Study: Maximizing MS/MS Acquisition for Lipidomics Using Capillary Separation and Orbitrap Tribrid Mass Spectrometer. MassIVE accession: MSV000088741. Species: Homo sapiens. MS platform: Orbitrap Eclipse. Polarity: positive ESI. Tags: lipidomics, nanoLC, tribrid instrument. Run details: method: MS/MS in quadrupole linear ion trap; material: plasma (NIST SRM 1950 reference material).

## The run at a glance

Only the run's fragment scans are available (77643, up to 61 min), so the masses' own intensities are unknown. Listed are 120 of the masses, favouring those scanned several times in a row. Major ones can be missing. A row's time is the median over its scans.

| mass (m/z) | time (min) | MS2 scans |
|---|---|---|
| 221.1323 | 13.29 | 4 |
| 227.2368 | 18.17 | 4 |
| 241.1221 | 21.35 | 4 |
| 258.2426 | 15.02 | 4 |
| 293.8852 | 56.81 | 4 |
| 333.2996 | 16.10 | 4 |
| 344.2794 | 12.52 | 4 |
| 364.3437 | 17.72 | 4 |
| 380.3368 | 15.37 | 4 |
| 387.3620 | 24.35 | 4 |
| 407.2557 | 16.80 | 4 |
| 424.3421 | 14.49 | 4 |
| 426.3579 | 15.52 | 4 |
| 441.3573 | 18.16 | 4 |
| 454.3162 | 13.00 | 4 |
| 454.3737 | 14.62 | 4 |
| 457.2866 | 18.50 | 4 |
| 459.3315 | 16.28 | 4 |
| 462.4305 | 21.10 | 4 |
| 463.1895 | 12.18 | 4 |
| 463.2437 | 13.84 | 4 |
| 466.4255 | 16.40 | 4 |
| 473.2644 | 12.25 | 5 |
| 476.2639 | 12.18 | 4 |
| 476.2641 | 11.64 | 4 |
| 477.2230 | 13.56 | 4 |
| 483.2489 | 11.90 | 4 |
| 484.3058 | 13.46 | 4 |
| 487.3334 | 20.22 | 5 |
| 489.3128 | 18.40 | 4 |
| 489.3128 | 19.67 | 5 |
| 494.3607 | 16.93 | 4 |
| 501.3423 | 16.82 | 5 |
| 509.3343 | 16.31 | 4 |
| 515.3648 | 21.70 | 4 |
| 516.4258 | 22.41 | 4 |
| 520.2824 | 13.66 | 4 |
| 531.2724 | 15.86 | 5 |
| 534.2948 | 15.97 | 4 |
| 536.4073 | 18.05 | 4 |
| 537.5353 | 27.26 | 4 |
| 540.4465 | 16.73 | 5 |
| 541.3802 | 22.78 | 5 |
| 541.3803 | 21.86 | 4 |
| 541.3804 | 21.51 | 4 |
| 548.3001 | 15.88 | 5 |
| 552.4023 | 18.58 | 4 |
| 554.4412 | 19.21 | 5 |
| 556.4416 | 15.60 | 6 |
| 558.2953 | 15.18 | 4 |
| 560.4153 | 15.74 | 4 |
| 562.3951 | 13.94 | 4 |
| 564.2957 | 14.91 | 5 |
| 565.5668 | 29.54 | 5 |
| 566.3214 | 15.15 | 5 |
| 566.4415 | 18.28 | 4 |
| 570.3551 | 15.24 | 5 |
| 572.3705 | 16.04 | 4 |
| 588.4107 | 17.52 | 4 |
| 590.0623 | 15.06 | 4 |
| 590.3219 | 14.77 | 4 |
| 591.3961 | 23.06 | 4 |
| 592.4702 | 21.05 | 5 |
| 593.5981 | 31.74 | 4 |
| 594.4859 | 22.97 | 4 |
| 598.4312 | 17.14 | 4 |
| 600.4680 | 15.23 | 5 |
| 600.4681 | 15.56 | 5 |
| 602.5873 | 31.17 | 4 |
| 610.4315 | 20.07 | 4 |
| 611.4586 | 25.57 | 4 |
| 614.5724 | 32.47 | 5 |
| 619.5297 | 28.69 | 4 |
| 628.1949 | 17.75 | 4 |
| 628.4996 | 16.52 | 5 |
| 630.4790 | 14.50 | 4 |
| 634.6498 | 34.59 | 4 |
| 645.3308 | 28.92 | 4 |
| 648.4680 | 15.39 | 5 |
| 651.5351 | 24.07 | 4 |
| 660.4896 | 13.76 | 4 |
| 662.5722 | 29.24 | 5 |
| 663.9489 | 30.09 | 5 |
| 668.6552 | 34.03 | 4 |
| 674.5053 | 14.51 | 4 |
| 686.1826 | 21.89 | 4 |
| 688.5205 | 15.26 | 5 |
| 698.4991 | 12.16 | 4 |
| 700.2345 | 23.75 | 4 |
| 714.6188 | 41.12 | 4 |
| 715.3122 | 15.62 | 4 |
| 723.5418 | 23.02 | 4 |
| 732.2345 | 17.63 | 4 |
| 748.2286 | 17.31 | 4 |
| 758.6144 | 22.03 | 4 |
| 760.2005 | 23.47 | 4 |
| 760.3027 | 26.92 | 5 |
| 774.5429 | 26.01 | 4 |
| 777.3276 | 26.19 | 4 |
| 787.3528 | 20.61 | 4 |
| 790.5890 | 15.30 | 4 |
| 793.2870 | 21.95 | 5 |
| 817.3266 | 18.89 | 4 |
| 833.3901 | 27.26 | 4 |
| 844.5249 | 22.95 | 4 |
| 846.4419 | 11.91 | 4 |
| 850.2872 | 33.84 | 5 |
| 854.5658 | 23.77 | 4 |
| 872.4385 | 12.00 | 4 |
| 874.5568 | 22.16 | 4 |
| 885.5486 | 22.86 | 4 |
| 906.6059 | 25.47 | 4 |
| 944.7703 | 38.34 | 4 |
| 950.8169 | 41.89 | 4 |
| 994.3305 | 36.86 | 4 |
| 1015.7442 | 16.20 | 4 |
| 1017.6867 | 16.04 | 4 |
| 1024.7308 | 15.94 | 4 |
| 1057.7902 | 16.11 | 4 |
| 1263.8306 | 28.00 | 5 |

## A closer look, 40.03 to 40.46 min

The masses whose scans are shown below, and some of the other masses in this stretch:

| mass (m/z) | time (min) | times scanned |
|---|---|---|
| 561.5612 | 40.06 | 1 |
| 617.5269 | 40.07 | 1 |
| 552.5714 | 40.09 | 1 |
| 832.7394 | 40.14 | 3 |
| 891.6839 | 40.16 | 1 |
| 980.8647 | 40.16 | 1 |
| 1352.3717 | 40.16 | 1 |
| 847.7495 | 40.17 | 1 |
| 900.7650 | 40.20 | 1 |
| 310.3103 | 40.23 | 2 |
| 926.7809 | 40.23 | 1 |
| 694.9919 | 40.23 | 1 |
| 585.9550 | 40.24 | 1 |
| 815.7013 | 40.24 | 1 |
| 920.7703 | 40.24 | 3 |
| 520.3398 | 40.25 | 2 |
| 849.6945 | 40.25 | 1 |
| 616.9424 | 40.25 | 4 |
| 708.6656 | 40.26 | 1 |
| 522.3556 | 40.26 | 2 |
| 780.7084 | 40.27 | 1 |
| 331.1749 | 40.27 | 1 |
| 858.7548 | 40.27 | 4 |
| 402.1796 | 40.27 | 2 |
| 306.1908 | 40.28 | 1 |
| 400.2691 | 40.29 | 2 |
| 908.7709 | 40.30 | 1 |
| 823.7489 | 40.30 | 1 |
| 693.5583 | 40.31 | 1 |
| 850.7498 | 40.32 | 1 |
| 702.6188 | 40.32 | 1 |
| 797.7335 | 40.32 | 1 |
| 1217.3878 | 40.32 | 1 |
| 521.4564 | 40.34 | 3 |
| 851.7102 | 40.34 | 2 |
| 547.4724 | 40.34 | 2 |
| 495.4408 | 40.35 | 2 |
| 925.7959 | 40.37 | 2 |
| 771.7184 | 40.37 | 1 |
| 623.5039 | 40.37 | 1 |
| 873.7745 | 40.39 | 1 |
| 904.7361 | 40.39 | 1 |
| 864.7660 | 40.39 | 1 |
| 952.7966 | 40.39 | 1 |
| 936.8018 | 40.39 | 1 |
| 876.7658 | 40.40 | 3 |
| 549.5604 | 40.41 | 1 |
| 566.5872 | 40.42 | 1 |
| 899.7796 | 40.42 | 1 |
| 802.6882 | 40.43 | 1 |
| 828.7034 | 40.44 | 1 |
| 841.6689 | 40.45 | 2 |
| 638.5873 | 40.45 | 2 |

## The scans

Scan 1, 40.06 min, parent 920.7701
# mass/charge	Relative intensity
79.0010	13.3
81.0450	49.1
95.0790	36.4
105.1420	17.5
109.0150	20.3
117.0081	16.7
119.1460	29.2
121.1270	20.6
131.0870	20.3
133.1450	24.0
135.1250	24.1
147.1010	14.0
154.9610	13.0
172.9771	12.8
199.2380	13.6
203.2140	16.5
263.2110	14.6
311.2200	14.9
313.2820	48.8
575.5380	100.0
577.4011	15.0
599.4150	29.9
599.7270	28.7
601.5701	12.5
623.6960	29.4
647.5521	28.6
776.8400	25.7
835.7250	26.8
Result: Best ion formula, uncertain: C59H102NO6+. Much of the strong signal is not assigned to this ion.

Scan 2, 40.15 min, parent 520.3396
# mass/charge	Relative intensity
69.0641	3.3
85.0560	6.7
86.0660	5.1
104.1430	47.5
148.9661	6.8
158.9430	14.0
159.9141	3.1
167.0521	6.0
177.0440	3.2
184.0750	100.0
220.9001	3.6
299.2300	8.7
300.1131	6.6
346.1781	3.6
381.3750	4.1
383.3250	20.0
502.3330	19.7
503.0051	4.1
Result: A weak lead: LPC 18:2, C26H50NO7P, [M+H]+.

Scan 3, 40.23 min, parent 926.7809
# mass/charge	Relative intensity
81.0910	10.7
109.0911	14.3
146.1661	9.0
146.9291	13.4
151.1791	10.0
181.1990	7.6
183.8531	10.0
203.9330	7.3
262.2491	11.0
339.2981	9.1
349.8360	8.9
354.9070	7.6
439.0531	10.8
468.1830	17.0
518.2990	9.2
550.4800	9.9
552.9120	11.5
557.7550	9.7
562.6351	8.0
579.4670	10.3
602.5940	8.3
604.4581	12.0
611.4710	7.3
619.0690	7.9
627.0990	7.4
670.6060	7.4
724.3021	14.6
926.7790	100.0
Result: Best ion formula, uncertain: C58H104NO7+. This ion alone may not settle the call.

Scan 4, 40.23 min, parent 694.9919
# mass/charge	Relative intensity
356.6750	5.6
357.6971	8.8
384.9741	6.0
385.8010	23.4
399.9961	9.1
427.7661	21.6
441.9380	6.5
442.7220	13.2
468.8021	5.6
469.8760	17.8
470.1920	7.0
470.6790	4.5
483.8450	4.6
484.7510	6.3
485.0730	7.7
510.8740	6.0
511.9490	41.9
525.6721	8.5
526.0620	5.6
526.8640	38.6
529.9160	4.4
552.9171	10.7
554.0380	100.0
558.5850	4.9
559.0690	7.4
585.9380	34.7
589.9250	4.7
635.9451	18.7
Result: Reads as inorganic or metal-containing ion.

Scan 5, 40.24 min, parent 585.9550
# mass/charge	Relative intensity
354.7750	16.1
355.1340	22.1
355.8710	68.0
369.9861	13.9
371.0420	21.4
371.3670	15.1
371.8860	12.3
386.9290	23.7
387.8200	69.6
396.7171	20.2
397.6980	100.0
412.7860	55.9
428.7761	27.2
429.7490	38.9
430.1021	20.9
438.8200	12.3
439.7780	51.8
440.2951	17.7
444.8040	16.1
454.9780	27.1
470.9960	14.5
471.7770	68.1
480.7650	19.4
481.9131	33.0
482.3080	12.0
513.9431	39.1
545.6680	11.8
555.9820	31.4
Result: Reads as inorganic or metal-containing ion.

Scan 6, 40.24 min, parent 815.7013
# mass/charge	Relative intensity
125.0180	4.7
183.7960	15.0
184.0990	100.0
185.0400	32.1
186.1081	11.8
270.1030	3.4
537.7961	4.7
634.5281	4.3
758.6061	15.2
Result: A weak lead: SM 42:1;O2, C47H95N2O6P, [M+H]+.
Fragment ions:
- 184.0990 C12H12N2+•

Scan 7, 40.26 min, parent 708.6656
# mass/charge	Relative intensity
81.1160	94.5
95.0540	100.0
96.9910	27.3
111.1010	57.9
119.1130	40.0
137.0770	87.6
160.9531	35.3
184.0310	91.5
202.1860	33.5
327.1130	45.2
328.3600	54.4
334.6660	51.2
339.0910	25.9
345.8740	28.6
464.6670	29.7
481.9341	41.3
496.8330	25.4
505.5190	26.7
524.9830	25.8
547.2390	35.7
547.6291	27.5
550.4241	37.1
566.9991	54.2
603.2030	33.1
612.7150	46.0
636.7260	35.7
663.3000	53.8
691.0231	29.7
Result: Best ion formula, uncertain: C48H86NO2+.

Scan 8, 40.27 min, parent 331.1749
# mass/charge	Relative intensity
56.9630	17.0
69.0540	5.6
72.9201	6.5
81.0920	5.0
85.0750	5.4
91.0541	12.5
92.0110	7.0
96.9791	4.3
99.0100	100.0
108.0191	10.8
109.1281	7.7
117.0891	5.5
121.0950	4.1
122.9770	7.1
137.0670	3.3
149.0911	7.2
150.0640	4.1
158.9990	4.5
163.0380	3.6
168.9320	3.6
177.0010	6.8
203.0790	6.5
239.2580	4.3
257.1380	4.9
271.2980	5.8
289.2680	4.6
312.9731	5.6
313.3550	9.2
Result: No formula scored well. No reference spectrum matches.

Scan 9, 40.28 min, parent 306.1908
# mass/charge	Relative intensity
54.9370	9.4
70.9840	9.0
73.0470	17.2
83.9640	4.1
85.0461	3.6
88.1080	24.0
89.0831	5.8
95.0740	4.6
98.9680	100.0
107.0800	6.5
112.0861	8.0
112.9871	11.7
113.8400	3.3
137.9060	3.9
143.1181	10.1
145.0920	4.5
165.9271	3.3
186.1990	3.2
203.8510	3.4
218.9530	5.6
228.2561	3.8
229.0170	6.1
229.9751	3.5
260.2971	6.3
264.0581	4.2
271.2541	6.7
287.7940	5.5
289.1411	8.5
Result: No formula scored well. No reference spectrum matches.

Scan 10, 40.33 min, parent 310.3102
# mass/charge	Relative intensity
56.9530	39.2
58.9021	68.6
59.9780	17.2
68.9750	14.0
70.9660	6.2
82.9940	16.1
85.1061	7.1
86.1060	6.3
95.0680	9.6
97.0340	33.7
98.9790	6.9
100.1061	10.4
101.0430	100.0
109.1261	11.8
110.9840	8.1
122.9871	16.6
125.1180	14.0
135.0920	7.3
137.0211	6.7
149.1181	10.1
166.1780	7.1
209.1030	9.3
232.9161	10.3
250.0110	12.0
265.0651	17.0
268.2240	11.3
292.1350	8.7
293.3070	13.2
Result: Best ion formula, uncertain: C20H40NO+. This scan alone may not settle the call. Much of the strong signal is not assigned to this ion.

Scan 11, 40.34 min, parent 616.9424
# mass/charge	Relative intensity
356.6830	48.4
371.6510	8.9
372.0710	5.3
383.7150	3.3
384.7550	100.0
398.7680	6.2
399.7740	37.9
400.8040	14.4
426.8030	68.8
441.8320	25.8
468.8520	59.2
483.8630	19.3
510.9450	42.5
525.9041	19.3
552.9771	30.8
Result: Reads as inorganic or metal-containing ion.

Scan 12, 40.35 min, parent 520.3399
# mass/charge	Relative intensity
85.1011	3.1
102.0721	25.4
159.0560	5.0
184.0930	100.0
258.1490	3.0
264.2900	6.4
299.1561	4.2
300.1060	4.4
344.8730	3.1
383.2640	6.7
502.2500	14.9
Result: The ion is C26H51NO7P+. This scan alone may not settle the call.

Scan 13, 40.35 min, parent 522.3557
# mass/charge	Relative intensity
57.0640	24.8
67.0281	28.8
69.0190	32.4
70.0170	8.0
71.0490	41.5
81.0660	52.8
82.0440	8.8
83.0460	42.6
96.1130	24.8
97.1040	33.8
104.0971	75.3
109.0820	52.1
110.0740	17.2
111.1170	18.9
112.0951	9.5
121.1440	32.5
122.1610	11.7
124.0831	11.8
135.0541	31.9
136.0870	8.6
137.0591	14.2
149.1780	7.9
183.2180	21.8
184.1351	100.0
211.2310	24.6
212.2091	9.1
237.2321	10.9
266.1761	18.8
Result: No formula scored well. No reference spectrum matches.

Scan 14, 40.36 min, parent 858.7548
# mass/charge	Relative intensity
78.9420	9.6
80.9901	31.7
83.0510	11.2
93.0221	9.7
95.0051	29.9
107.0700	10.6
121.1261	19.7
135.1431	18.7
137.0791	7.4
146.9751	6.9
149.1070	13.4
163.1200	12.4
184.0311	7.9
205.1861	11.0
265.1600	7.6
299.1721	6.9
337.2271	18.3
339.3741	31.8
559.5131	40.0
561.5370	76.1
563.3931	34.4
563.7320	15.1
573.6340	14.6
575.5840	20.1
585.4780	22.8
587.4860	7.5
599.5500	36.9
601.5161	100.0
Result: Best ion formula, uncertain: C54H100NO6+.

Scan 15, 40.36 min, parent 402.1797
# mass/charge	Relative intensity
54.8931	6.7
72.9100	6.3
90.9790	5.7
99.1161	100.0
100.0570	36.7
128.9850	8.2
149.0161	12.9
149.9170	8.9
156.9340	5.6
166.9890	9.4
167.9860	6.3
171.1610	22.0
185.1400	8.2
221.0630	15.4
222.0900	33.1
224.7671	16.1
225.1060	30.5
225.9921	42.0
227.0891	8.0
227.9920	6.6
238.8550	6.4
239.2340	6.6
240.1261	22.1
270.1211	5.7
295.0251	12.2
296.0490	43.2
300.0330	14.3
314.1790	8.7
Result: Neutral losses: C6H10O5 to 240.1261. No formula scored well. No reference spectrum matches.

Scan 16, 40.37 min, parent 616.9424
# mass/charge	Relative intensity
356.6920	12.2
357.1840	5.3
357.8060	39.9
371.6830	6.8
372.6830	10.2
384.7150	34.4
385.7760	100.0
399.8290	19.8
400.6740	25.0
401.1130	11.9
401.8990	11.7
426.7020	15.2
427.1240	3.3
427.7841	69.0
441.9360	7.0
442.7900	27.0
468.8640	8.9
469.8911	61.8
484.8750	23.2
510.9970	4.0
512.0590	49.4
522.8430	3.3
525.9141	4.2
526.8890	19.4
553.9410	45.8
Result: Reads as inorganic or metal-containing ion.

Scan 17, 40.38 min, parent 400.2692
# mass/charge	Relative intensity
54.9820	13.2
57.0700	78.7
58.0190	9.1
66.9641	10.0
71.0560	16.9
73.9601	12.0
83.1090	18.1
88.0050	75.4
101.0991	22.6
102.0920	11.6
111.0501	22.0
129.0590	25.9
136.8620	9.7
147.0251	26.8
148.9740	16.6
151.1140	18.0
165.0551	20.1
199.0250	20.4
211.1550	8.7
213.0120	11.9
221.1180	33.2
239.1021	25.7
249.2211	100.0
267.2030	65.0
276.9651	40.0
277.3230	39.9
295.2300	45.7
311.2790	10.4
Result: Best ion formula, uncertain: C21H38NO6+. Much of the strong signal is not assigned to this ion.

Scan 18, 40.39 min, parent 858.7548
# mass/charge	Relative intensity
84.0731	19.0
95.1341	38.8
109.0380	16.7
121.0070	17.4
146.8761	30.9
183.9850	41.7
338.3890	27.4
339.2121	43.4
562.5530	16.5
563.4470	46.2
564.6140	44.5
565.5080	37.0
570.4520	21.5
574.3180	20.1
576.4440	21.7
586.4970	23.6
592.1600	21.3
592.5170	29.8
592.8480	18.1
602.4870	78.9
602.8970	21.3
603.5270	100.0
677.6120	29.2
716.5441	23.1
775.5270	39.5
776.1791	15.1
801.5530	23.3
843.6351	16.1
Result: Best ion formula, uncertain: C54H100NO6+. Much of the strong signal is not assigned to this ion.

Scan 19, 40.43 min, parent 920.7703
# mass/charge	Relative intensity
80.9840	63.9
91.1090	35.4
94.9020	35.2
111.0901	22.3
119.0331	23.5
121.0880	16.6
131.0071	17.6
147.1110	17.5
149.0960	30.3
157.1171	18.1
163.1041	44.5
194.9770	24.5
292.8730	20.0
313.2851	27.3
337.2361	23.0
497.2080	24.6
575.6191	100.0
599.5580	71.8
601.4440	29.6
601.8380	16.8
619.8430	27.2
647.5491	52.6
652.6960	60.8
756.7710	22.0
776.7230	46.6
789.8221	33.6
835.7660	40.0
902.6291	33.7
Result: Best ion formula, uncertain: C59H102NO6+.

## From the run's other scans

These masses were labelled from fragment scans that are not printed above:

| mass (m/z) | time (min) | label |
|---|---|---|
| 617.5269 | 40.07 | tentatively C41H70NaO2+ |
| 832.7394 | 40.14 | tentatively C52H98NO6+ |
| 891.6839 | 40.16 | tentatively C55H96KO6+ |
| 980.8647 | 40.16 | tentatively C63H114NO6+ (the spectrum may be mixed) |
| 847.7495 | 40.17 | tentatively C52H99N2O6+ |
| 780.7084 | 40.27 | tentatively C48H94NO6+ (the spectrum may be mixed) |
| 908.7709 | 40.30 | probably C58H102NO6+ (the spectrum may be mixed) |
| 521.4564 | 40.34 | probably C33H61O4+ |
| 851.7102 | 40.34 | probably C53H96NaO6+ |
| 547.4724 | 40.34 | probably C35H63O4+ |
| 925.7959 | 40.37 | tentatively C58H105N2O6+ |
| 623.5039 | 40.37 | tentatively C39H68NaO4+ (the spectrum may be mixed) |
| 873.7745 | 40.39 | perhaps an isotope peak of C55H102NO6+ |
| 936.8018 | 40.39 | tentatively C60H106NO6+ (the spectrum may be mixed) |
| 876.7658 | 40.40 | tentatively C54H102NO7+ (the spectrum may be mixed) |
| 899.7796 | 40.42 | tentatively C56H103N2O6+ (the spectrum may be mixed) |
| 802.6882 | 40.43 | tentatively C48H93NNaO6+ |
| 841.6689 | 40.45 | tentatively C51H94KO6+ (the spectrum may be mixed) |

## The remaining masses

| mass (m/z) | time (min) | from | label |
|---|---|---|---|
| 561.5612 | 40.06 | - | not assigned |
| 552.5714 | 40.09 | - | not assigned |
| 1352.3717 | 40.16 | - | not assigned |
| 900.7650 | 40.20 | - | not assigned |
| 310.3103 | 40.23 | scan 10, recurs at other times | tentatively C20H40NO+ (the spectrum may be mixed) (perhaps background, or a peak's tail) |
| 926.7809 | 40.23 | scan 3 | tentatively C58H104NO7+ |
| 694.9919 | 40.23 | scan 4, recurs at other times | probably an inorganic or metal-containing ion (perhaps background, or a peak's tail) |
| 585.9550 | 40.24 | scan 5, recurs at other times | probably an inorganic or metal-containing ion (perhaps background, or a peak's tail) |
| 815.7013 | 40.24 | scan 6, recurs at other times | tentatively SM 42:1;O2, C47H95N2O6P [M+H]+ (perhaps background, or a peak's tail) |
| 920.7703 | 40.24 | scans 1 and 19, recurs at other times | tentatively C59H102NO6+ (the spectrum may be mixed) (perhaps background, or a peak's tail) |
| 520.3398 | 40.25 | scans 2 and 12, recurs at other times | tentatively LPC 18:2, C26H50NO7P [M+H]+ (perhaps background, or a peak's tail) |
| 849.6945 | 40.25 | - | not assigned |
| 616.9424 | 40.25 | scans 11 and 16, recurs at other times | probably an inorganic or metal-containing ion (perhaps background, or a peak's tail) |
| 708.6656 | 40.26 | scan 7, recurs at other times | tentatively C48H86NO2+ (perhaps background, or a peak's tail) |
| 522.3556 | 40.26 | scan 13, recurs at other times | not assigned (perhaps background, or a peak's tail) |
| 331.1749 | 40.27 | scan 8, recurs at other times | not assigned (perhaps background, or a peak's tail) |
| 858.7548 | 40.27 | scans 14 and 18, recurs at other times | tentatively C54H100NO6+ (perhaps background, or a peak's tail) |
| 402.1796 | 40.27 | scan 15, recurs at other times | not assigned (perhaps background, or a peak's tail) |
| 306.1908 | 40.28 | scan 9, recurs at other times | not assigned (perhaps background, or a peak's tail) |
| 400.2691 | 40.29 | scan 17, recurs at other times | tentatively C21H38NO6+ (the spectrum may be mixed) (perhaps background, or a peak's tail) |
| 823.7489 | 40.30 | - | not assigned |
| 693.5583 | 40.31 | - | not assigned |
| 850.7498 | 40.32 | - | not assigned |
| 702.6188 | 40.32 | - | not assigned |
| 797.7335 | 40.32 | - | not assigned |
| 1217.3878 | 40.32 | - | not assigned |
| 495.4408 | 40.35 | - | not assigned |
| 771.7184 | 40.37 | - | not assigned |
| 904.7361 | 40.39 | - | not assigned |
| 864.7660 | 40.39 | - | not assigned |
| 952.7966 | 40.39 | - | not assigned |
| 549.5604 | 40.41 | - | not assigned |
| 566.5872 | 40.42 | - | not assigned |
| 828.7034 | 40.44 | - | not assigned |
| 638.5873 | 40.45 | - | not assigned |